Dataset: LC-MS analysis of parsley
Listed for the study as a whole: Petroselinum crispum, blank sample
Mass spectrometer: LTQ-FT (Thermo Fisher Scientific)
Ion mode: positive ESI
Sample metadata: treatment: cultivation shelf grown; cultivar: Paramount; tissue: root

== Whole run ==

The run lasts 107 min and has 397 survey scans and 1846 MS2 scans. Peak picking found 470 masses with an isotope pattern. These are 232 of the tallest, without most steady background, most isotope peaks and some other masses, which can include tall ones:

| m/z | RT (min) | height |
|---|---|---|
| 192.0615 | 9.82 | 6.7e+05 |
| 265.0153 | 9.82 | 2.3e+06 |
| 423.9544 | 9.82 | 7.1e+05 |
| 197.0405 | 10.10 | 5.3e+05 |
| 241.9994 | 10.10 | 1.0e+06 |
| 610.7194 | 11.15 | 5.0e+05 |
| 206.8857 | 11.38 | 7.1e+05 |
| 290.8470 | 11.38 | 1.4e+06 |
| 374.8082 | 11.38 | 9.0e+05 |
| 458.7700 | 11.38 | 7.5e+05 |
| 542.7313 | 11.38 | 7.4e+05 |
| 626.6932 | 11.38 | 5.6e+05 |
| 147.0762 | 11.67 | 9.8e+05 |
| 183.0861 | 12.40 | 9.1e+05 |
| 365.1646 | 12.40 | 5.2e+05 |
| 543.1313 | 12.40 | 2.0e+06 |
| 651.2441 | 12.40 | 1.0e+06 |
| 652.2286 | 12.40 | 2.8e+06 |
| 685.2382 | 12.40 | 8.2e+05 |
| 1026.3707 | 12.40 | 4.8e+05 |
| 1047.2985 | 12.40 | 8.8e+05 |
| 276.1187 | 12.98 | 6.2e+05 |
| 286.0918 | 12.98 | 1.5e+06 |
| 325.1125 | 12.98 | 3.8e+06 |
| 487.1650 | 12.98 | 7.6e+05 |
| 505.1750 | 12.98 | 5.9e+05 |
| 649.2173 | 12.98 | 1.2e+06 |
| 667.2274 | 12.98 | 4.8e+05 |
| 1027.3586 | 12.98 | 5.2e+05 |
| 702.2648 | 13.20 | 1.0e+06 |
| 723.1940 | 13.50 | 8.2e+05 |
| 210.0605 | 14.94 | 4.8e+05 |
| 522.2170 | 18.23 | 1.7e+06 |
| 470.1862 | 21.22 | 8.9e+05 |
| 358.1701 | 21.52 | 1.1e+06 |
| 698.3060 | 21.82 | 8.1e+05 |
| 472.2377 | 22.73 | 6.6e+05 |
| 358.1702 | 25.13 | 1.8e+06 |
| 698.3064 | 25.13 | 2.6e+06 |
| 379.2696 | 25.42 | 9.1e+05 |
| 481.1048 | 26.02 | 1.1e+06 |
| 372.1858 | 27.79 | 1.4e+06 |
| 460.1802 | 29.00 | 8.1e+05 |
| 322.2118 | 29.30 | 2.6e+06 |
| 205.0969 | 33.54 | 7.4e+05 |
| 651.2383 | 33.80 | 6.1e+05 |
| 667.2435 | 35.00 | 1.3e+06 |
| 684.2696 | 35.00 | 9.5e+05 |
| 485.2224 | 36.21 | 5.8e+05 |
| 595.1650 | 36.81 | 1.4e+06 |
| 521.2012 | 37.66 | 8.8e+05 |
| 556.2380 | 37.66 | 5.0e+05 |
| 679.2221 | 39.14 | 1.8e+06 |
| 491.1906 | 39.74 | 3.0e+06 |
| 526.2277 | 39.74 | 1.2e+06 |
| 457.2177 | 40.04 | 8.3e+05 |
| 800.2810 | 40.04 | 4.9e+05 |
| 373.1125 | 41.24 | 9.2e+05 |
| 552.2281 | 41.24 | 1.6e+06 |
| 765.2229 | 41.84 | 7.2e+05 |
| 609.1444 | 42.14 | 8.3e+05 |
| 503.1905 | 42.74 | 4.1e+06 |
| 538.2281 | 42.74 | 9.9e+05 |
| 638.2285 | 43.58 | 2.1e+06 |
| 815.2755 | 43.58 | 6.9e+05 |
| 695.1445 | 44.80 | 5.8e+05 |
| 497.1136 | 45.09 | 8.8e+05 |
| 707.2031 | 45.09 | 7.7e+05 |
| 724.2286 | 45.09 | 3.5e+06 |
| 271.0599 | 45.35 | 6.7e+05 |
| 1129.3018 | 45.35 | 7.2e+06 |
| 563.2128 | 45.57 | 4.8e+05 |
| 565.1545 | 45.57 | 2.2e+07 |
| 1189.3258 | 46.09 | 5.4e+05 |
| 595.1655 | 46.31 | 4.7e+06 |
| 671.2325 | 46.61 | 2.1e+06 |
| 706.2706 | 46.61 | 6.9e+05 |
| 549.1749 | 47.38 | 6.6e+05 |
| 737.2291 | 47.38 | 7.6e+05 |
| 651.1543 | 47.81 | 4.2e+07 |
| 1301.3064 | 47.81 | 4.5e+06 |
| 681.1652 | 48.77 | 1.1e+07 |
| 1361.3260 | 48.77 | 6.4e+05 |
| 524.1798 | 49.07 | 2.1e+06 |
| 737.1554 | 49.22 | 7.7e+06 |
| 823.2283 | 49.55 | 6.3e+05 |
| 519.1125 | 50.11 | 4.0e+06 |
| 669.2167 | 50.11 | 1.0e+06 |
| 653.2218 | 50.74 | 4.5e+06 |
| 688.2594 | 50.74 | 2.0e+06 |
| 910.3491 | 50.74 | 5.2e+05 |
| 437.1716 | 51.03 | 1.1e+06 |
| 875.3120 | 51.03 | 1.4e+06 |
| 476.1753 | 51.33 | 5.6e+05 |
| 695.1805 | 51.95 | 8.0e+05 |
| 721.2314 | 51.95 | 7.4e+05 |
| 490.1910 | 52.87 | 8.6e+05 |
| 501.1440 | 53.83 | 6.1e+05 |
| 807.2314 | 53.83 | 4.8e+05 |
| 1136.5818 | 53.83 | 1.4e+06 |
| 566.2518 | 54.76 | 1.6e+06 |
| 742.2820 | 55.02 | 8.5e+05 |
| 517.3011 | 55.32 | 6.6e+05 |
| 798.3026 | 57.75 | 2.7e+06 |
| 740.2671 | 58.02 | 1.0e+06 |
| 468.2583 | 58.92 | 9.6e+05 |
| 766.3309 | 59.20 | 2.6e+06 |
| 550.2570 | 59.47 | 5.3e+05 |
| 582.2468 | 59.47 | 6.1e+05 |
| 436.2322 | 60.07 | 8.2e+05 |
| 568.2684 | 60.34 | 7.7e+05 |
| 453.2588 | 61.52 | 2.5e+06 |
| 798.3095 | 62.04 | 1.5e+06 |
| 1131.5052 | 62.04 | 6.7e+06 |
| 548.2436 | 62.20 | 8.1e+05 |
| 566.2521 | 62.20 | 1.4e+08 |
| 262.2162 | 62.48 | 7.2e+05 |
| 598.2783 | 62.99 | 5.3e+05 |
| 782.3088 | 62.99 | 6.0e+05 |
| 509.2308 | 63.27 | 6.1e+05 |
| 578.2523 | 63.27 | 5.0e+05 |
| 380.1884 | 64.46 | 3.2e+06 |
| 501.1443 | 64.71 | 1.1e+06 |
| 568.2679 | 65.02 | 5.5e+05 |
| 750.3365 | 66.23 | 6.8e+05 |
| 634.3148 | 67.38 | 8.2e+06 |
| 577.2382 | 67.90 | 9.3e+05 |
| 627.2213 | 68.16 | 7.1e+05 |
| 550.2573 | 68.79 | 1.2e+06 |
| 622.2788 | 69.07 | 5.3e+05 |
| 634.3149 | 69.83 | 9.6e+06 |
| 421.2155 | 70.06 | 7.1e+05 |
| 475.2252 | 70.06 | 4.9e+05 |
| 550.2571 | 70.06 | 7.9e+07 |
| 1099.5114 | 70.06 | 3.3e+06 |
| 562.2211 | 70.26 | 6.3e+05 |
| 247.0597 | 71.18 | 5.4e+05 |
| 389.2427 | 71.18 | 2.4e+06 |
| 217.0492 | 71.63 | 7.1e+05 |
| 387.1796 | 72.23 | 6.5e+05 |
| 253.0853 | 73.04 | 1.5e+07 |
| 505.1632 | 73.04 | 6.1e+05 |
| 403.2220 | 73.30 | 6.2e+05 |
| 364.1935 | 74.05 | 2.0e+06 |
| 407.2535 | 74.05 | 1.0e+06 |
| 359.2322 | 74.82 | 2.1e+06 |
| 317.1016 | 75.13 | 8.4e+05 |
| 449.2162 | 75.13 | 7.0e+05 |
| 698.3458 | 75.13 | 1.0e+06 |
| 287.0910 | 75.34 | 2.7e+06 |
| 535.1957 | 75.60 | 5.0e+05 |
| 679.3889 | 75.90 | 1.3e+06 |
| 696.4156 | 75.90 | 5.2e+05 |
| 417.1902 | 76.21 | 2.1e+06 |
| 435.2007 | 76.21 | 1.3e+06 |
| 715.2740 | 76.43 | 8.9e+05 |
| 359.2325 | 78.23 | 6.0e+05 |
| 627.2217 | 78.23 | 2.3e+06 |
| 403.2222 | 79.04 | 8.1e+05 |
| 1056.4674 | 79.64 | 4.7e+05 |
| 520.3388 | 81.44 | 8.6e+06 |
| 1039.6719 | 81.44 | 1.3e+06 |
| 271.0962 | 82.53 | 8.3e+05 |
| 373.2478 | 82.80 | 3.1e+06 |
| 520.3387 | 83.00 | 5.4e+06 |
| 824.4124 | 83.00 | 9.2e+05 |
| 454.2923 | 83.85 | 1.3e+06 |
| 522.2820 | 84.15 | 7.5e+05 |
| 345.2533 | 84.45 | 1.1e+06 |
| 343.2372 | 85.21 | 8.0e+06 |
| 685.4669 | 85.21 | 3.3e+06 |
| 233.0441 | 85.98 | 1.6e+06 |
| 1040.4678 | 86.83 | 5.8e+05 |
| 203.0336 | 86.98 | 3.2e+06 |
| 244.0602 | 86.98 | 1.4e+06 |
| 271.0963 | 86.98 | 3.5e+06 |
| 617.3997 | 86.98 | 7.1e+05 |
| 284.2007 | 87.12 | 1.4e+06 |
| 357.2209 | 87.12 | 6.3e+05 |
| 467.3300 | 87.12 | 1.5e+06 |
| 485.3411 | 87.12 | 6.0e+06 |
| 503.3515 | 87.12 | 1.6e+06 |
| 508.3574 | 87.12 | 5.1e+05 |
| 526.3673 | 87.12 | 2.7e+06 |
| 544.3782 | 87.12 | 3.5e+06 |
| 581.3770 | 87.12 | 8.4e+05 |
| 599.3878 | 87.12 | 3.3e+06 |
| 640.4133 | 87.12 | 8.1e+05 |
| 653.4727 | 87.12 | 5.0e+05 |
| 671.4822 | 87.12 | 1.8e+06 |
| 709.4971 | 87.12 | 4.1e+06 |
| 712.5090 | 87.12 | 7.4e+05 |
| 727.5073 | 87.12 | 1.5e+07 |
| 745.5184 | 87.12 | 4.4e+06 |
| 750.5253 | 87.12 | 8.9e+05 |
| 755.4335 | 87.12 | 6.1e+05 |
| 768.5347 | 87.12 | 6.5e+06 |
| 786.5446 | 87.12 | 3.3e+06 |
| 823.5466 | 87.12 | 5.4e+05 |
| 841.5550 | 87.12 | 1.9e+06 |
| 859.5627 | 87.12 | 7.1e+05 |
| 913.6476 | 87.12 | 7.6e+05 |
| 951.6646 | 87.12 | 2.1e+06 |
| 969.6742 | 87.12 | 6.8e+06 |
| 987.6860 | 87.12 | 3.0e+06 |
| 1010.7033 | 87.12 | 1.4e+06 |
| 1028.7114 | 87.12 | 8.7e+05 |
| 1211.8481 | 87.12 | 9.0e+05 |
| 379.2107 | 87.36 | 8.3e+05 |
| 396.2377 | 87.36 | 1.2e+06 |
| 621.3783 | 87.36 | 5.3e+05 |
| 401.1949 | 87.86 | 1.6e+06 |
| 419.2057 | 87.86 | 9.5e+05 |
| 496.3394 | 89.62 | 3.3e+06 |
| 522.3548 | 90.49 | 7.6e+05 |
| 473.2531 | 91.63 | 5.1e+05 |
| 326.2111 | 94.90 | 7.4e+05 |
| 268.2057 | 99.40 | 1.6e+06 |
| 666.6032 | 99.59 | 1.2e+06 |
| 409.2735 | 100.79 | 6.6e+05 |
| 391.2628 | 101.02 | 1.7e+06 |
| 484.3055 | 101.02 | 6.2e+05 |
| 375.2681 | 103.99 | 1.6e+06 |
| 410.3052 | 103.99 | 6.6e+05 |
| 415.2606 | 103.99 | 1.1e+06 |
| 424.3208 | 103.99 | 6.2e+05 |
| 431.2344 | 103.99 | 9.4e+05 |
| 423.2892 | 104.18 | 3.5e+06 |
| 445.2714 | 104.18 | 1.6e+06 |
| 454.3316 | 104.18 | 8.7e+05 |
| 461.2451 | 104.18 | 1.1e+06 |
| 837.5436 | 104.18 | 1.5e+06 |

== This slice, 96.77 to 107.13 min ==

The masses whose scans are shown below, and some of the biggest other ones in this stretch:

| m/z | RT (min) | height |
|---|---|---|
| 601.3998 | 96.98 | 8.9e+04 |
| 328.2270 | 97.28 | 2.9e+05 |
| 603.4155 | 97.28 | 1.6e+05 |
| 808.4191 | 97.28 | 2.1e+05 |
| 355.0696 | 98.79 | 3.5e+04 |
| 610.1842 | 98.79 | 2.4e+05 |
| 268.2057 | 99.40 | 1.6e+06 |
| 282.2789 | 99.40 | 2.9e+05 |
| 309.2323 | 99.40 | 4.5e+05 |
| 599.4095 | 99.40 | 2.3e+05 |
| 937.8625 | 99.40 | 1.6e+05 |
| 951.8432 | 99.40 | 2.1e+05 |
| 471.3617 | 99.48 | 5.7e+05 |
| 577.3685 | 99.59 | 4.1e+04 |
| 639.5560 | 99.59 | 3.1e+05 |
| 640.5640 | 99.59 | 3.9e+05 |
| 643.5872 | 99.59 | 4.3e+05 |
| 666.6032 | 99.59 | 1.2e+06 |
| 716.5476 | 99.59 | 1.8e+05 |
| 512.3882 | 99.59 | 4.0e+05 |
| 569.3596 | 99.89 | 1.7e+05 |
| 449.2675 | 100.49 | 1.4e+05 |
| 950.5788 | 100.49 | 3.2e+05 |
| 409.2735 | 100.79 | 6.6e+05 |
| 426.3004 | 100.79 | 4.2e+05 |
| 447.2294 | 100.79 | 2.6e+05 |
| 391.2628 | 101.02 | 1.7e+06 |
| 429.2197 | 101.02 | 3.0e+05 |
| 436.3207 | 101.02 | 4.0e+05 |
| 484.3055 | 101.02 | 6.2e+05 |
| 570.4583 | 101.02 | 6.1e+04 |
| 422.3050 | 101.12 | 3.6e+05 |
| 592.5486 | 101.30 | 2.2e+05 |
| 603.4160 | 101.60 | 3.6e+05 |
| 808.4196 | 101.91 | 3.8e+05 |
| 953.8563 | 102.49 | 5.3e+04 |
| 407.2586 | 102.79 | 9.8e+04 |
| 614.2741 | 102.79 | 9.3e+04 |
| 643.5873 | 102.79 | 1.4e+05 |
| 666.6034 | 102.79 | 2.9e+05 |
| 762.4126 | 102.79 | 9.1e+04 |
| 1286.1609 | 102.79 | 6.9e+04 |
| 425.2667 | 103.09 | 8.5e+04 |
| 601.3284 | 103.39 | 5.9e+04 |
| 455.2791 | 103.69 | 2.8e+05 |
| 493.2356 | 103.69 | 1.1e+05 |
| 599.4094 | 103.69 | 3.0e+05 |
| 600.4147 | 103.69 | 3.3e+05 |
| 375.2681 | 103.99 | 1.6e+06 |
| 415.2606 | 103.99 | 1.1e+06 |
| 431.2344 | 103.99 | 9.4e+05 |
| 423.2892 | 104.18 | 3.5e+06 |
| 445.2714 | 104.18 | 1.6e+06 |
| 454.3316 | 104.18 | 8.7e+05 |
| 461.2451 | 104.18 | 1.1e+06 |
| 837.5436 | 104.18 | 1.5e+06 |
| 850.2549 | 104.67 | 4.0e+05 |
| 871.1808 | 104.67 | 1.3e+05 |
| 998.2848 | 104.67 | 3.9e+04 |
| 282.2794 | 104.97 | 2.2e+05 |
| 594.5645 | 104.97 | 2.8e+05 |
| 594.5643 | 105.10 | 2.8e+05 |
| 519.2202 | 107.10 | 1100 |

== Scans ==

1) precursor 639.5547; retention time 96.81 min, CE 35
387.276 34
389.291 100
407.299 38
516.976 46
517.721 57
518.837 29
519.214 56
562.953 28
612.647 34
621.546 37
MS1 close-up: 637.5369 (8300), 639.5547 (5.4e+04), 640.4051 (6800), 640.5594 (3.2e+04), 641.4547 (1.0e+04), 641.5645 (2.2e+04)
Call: Best ion formula, uncertain: C39H75O6+. Much of the strong signal is not assigned to this ion.

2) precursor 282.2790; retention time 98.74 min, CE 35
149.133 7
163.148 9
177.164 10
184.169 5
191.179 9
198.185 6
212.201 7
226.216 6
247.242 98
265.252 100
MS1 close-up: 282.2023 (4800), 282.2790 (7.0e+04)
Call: Composition C18H36NO+; not identified further. (p = 1.00).
Annotated peaks:
149.133 C11H17+
184.169 C11H22NO+ loss of C7H14
198.185 C12H24NO+ loss of C6H12
212.201 C13H26NO+ loss of C5H10
226.216 C14H28NO+ loss of C4H8
247.242 C18H31+ loss of H2O + NH3
265.252 C18H33O+ loss of NH3

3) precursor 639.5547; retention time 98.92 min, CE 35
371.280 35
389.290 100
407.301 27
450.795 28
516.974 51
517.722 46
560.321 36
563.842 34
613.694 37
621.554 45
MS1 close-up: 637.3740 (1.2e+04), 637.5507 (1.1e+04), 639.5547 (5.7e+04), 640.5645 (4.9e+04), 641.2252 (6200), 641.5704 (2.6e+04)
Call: Best ion formula, uncertain: C39H75O6+. A better scan would help confirm this. Much of the strong signal is not assigned to this ion.

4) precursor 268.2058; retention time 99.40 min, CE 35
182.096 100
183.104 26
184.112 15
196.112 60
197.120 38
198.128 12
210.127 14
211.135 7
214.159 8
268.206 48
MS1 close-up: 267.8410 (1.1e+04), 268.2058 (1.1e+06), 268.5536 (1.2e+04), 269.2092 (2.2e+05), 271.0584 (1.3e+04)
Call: C19H26N+; most likely C19H25N as [M+H]+. No structure assigned. (p = 0.84).
Annotated peaks:
182.096 C13H12N+ loss of C6H14
183.104 C13H13N+•
184.112 C13H14N+ loss of C6H12
196.112 C14H14N+ loss of C5H12
197.120 C14H15N+•
198.128 C14H16N+ loss of C5H10
210.127 C15H16N+ loss of C4H10
214.159 C15H20N+ loss of C4H6
268.206 precursor

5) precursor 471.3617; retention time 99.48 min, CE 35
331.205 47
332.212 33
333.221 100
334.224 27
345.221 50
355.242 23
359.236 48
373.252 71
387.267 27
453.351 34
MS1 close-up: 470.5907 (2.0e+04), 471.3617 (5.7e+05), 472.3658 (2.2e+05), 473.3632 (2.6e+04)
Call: Neutral losses: H2O to 453.351. Ranked ion formulas (unconfirmed): C34H47O+, score 0.88. Assuming C34H47O+: peaks explained: 453.351 C34H45+, 387.267 C28H35O+, 373.252 C27H33O+, 359.236 C26H31O+, 355.242 C27H31+, 345.221 C25H29O+, 333.221 C24H29O+, 331.205 C24H27O+.

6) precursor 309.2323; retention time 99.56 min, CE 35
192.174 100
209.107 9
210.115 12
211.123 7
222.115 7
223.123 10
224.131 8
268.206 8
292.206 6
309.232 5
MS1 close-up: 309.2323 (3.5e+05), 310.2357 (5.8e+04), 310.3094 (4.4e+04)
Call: Best ion formula, uncertain: C21H29N2+. (p = 0.89).
Annotated peaks:
192.174 C13H22N+
209.107 C14H13N2+
210.115 C14H14N2+•
211.123 C14H15N2+ loss of C7H14
223.123 C15H15N2+ loss of C6H14
268.206 C19H26N+ loss of C2H3N
292.206 C21H26N+ loss of NH3
309.232 precursor

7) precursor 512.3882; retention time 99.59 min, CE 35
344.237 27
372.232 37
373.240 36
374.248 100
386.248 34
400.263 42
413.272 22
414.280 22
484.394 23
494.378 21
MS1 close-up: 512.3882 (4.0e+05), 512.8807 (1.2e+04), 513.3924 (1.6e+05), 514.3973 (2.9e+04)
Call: Neutral losses: H2O to 494.378, CO to 484.394. Ranked ion formulas (unconfirmed): C36H50NO+, score 0.82. The first would be C36H49NO as [M+H]+. Assuming C36H50NO+: peaks explained: 494.378 C36H48N+, 484.394 C35H50N+, 414.280 C29H36NO+, 400.263 C28H34NO+, 386.248 C27H32NO+, 374.248 C26H32NO+, 372.232 C26H30NO+, 344.237 C25H30N+.

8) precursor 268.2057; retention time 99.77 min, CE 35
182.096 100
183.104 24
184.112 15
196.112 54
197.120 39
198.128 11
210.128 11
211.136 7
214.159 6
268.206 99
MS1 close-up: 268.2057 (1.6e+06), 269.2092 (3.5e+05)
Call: C19H26N+; most likely C19H25N as [M+H]+. No structure assigned. (p = 0.84).
Annotated peaks:
182.096 C13H12N+ loss of C6H14
183.104 C13H13N+•
184.112 C13H14N+ loss of C6H12
196.112 C14H14N+ loss of C5H12
197.120 C14H15N+•
198.128 C14H16N+ loss of C5H10
210.128 C15H16N+ loss of C4H10
214.159 C15H20N+ loss of C4H6
268.206 precursor

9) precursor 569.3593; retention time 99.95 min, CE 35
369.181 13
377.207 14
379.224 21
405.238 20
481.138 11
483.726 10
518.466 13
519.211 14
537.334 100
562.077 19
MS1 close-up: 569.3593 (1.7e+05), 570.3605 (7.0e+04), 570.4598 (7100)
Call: Neutral losses: CH4O to 537.334. Ranked ion formulas (unconfirmed): C33H49N2O6+, score 0.10.

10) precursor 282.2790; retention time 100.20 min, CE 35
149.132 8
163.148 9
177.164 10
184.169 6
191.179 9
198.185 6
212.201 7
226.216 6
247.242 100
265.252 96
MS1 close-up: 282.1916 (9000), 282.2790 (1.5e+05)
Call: Composition C18H36NO+; not identified further. (p = 1.00).
Annotated peaks:
149.132 C11H17+
184.169 C11H22NO+ loss of C7H14
198.185 C12H24NO+ loss of C6H12
212.201 C13H26NO+ loss of C5H10
226.216 C14H28NO+ loss of C4H8
247.242 C18H31+ loss of H2O + NH3
265.252 C18H33O+ loss of NH3

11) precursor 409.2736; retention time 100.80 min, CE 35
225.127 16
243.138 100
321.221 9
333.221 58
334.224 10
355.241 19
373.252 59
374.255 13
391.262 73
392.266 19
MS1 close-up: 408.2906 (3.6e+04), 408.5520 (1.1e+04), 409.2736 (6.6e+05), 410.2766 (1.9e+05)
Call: Composition C27H37O3+; not identified further. (p = 0.94).
Annotated peaks:
225.127 C16H17O+
243.138 C16H19O2+
321.221 C23H29O+ loss of C4H8O2
333.221 C24H29O+ loss of C3H8O2
355.241 C27H31+ loss of 3 H2O
373.252 C27H33O+ loss of 2 H2O
391.262 C27H35O2+ loss of H2O

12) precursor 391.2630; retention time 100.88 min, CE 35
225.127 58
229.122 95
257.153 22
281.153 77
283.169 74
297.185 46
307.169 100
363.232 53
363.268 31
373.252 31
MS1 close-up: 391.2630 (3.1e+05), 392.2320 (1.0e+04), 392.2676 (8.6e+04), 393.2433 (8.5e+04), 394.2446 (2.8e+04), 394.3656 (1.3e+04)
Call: Best ion formula, uncertain: C27H35O2+. (p = 0.72).
Annotated peaks:
225.127 C16H17O+
229.122 C15H17O2+
257.153 C17H21O2+
281.153 C19H21O2+
283.169 C19H23O2+
297.185 C20H25O2+ loss of C7H10
307.169 C21H23O2+ loss of C6H12
363.232 C25H31O2+ loss of C2H4
363.268 C26H35O+ loss of CO
373.252 C27H33O+ loss of H2O

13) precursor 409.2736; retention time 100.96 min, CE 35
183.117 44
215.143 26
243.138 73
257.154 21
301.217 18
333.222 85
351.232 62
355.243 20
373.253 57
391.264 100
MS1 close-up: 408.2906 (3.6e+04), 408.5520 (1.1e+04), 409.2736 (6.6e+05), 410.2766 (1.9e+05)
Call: Composition C27H37O3+; not identified further. (p = 0.94).
Annotated peaks:
183.117 C14H15+
215.143 C15H19O+
243.138 C16H19O2+
257.154 C17H21O2+
301.217 C20H29O2+
333.222 C24H29O+ loss of C3H8O2
351.232 C24H31O2+ loss of C3H6O
355.243 C27H31+ loss of 3 H2O
373.253 C27H33O+ loss of 2 H2O
391.264 C27H35O2+ loss of H2O

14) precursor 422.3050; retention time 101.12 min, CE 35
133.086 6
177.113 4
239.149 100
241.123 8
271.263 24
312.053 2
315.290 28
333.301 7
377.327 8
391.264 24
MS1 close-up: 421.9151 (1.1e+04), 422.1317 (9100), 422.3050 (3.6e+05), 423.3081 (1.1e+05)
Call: Neutral losses: CH5N to 391.264.

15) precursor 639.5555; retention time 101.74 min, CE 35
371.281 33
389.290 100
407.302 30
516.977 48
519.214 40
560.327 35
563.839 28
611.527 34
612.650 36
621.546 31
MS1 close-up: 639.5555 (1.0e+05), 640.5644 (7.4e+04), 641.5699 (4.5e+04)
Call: Best ion formula, uncertain: C39H75O6+. Much of the strong signal is not assigned to this ion.

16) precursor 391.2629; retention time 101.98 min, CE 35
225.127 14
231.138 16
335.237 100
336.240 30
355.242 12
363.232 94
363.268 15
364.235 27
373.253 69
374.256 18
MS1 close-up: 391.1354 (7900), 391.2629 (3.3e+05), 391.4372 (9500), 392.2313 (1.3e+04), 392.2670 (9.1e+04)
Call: Best ion formula, uncertain: C27H35O2+. (p = 0.72).
Annotated peaks:
225.127 C16H17O+
231.138 C15H19O2+
335.237 C24H31O+ loss of C3H4O
355.242 C27H31+ loss of 2 H2O
363.232 C25H31O2+ loss of C2H4
363.268 C26H35O+ loss of CO
373.253 C27H33O+ loss of H2O

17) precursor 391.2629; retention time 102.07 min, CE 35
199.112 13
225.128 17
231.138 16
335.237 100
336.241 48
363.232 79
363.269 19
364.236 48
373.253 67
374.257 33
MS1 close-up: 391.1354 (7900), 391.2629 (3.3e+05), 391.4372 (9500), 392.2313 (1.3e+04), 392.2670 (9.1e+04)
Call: Best ion formula, uncertain: C27H35O2+. (p = 0.72).
Annotated peaks:
199.112 C14H15O+
225.128 C16H17O+
231.138 C15H19O2+
335.237 C24H31O+ loss of C3H4O
363.232 C25H31O2+ loss of C2H4
363.269 C26H35O+ loss of CO
373.253 C27H33O+ loss of H2O

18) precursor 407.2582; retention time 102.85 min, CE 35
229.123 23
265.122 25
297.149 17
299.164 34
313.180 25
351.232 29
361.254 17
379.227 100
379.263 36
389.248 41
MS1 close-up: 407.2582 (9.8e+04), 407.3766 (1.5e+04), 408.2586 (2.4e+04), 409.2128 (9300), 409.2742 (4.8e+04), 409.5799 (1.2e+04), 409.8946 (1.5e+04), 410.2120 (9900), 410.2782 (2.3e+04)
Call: Precursor ion composition C27H35O3+; no structure assigned.
Annotated peaks:
229.123 C15H17O2+
265.122 C18H17O2+
297.149 C19H21O3+
299.164 C19H23O3+
313.180 C20H25O3+ loss of C7H10
351.232 C24H31O2+ loss of C3H4O
361.254 C26H33O+ loss of CH2O2
379.227 C25H31O3+ loss of C2H4
379.263 C26H35O2+ loss of CO
389.248 C27H33O2+ loss of H2O

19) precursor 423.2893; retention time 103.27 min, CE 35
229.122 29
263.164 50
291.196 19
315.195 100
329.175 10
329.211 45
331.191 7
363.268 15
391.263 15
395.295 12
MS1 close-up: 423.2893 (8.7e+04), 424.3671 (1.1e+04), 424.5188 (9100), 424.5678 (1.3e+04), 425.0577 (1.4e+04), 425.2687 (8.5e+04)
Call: Composition C28H39O3+; not identified further. (p = 0.90).
Annotated peaks:
229.122 C15H17O2+
263.164 C16H23O3+
291.196 C18H27O3+
315.195 C20H27O3+
329.211 C21H29O3+ loss of C7H10
363.268 C26H35O+ loss of C2H4O2
391.263 C27H35O2+ loss of CH4O
395.295 C27H39O2+ loss of CO

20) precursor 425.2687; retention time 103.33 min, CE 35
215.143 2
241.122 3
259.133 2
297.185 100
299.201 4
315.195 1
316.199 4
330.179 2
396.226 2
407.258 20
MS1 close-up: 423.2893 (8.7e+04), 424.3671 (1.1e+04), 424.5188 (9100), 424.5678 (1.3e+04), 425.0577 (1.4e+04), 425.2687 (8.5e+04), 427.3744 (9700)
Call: Best ion formula, uncertain: C27H37O4+. (p = 0.72).
Annotated peaks:
297.185 C20H25O2+
299.201 C20H27O2+
407.258 C27H35O3+ loss of H2O

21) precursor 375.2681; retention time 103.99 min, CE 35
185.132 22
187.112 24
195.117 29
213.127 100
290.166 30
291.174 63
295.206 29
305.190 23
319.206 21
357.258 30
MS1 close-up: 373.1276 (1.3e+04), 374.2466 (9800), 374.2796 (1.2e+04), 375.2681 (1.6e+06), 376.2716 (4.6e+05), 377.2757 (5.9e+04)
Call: Precursor ion composition C27H35O+; no structure assigned.
Annotated peaks:
185.132 C14H17+
187.112 C13H15O+
195.117 C15H15+
213.127 C15H17O+
290.166 C21H22O+•
291.174 C21H23O+ loss of C6H12
295.206 C21H27O+ loss of C6H8
305.190 C22H25O+ loss of C5H10
319.206 C23H27O+ loss of C4H8
357.258 C27H33+ loss of H2O

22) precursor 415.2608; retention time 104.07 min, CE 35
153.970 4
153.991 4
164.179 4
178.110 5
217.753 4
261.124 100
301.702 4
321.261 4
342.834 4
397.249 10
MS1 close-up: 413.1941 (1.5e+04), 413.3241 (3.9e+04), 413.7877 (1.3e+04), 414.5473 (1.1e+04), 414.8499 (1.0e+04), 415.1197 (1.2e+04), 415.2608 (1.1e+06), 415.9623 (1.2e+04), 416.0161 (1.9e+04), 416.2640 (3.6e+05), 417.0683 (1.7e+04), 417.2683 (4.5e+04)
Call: Ranked ion formulas (unconfirmed): C24H35N2O4+, score 0.17.

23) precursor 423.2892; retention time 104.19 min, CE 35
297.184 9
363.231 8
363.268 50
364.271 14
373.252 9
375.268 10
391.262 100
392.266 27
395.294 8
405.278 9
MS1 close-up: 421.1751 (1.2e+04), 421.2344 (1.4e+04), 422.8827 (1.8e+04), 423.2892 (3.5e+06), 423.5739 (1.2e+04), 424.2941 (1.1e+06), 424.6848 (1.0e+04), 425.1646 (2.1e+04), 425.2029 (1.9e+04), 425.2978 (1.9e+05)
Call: Best ion formula, uncertain: C28H39O3+. (p = 0.84).
Annotated peaks:
297.184 C20H25O2+
363.231 C25H31O2+ loss of C3H8O
363.268 C26H35O+ loss of C2H4O2
373.252 C27H33O+
375.268 C27H35O+ loss of CH4O2
391.262 C27H35O2+ loss of CH4O
395.294 C27H39O2+ loss of CO
405.278 C28H37O2+ loss of H2O

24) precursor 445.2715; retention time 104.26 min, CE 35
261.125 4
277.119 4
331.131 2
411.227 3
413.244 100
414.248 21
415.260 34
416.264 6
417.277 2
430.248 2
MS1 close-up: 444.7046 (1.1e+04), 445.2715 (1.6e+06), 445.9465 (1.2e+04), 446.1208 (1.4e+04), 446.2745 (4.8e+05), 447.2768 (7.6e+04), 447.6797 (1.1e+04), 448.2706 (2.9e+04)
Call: This mass peaks at the same time as that of scan 19, and together they fit one molecule, C28H38O3, as [M+H]+ there and [M+Na]+ here. The ion is then C28H38NaO3+.
Annotated peaks:
261.125 C17H18NaO+
277.119 C17H18NaO2+
413.244 C27H34NaO2+ loss of CH4O
415.260 C27H36NaO2+ loss of CH2O

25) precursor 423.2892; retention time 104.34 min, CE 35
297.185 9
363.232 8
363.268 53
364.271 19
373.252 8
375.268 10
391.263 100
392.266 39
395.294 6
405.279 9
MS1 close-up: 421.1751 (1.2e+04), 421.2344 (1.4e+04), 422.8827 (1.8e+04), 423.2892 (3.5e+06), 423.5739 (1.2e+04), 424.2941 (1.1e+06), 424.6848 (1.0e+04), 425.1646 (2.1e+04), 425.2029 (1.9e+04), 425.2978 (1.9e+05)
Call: Best ion formula, uncertain: C28H39O3+. (p = 0.84).
Annotated peaks:
297.185 C20H25O2+
363.232 C25H31O2+ loss of C3H8O
363.268 C26H35O+ loss of C2H4O2
373.252 C27H33O+
375.268 C27H35O+ loss of CH4O2
391.263 C27H35O2+ loss of CH4O
395.294 C27H39O2+ loss of CO
405.279 C28H37O2+ loss of H2O

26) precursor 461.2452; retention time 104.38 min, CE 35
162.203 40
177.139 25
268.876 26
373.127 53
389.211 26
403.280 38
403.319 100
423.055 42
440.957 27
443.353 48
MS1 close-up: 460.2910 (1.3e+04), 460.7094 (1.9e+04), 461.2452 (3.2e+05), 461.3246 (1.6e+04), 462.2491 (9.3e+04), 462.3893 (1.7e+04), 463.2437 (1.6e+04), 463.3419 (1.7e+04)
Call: This mass peaks at the same time as that of scan 19, and together they fit one molecule, C28H38O3, as [M+H]+ there and [M+K]+ here. That would make the ion C28H38KO3+.

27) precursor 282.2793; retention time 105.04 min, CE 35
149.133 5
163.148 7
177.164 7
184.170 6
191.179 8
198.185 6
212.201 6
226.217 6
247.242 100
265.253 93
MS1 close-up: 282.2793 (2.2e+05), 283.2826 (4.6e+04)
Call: Composition C18H36NO+; not identified further. (p = 1.00).
Annotated peaks:
149.133 C11H17+
184.170 C11H22NO+ loss of C7H14
198.185 C12H24NO+ loss of C6H12
212.201 C13H26NO+ loss of C5H10
226.217 C14H28NO+ loss of C4H8
247.242 C18H31+ loss of H2O + NH3
265.253 C18H33O+ loss of NH3

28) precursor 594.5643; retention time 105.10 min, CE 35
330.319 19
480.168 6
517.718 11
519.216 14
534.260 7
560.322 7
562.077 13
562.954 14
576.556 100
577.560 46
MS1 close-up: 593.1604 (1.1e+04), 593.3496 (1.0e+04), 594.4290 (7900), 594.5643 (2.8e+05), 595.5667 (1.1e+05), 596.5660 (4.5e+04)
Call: Neutral losses: H2O to 576.556. Ranked ion formulas (unconfirmed): C38H76NOS+, score 0.20.

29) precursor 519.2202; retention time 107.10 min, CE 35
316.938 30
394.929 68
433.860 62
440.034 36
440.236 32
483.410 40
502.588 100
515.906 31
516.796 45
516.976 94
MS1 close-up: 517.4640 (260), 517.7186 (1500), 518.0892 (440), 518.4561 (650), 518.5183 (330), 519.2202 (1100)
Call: Best ion formula, uncertain: C25H36NaO10+. Much of the strong signal is not assigned to this ion.

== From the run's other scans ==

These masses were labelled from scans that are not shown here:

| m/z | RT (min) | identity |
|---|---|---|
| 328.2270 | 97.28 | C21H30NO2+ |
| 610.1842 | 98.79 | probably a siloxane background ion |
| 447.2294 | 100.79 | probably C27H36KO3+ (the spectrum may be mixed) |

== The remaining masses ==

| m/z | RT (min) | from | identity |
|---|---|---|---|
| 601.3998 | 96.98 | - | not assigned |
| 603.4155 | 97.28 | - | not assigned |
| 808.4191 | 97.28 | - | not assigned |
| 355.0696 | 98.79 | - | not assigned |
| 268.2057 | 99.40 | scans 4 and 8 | probably C19H25N [M+H]+ |
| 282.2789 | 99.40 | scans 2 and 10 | C18H36NO+ |
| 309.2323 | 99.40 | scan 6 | tentatively C21H29N2+ |
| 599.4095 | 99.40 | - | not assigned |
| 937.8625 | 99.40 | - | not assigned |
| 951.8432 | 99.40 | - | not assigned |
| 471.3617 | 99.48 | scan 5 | not assigned |
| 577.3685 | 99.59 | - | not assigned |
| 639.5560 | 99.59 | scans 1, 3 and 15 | tentatively C39H75O6+ (the spectrum may be mixed) |
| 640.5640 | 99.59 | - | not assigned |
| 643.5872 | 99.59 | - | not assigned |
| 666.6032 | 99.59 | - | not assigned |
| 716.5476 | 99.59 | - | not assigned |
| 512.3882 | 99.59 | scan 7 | not assigned |
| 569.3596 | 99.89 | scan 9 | not assigned |
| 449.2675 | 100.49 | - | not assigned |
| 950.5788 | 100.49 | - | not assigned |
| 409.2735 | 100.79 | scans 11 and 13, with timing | probably [M+H]+ of the molecule that gives 447.2294 (C27H36O3) |
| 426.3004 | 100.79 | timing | probably [M+NH4]+ of the molecule that gives 447.2294 (C27H36O3) |
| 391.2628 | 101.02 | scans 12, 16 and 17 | tentatively C27H35O2+ |
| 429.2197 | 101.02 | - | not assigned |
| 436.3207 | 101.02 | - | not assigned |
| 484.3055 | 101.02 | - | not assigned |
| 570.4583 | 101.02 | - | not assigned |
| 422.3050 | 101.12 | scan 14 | not assigned |
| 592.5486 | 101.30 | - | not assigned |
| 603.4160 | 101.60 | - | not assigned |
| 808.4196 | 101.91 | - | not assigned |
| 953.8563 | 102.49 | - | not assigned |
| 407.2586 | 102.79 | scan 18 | C27H35O3+ |
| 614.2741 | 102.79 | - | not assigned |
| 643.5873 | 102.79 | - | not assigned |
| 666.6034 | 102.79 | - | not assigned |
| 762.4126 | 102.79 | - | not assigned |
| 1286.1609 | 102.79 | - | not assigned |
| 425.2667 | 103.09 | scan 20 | tentatively C27H37O4+ |
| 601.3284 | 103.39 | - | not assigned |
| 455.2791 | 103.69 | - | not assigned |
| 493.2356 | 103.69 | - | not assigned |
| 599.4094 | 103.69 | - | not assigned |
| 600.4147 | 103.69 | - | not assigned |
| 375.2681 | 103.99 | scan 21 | C27H35O+ |
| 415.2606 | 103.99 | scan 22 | not assigned |
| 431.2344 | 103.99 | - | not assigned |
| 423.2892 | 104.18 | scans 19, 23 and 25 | C28H39O3+, which with 445.2714 and 461.2451 fits [M+H]+ of C28H38O3 |
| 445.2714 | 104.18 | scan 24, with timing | probably [M+Na]+ of the molecule that gives 423.2892 (C28H38O3) |
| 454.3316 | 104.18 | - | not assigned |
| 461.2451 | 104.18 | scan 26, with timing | probably [M+K]+ of the molecule that gives 423.2892 (C28H38O3) |
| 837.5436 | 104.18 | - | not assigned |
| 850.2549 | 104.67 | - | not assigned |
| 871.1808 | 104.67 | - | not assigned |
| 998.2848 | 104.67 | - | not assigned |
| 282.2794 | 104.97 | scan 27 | C18H36NO+ |
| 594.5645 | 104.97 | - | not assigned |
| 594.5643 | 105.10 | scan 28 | not assigned |
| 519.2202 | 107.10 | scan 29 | tentatively C25H36NaO10+ (the spectrum may be mixed) |

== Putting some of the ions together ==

- At 100.79 min, 3 masses probably come from one molecule, C27H36O3: 447.2294 [M+K]+, 409.2735 [M+H]+ and 426.3004 [M+NH4]+.
- At 104.18 min, 3 masses probably come from one molecule, C28H38O3: 423.2892 [M+H]+, 445.2714 [M+Na]+ and 461.2451 [M+K]+.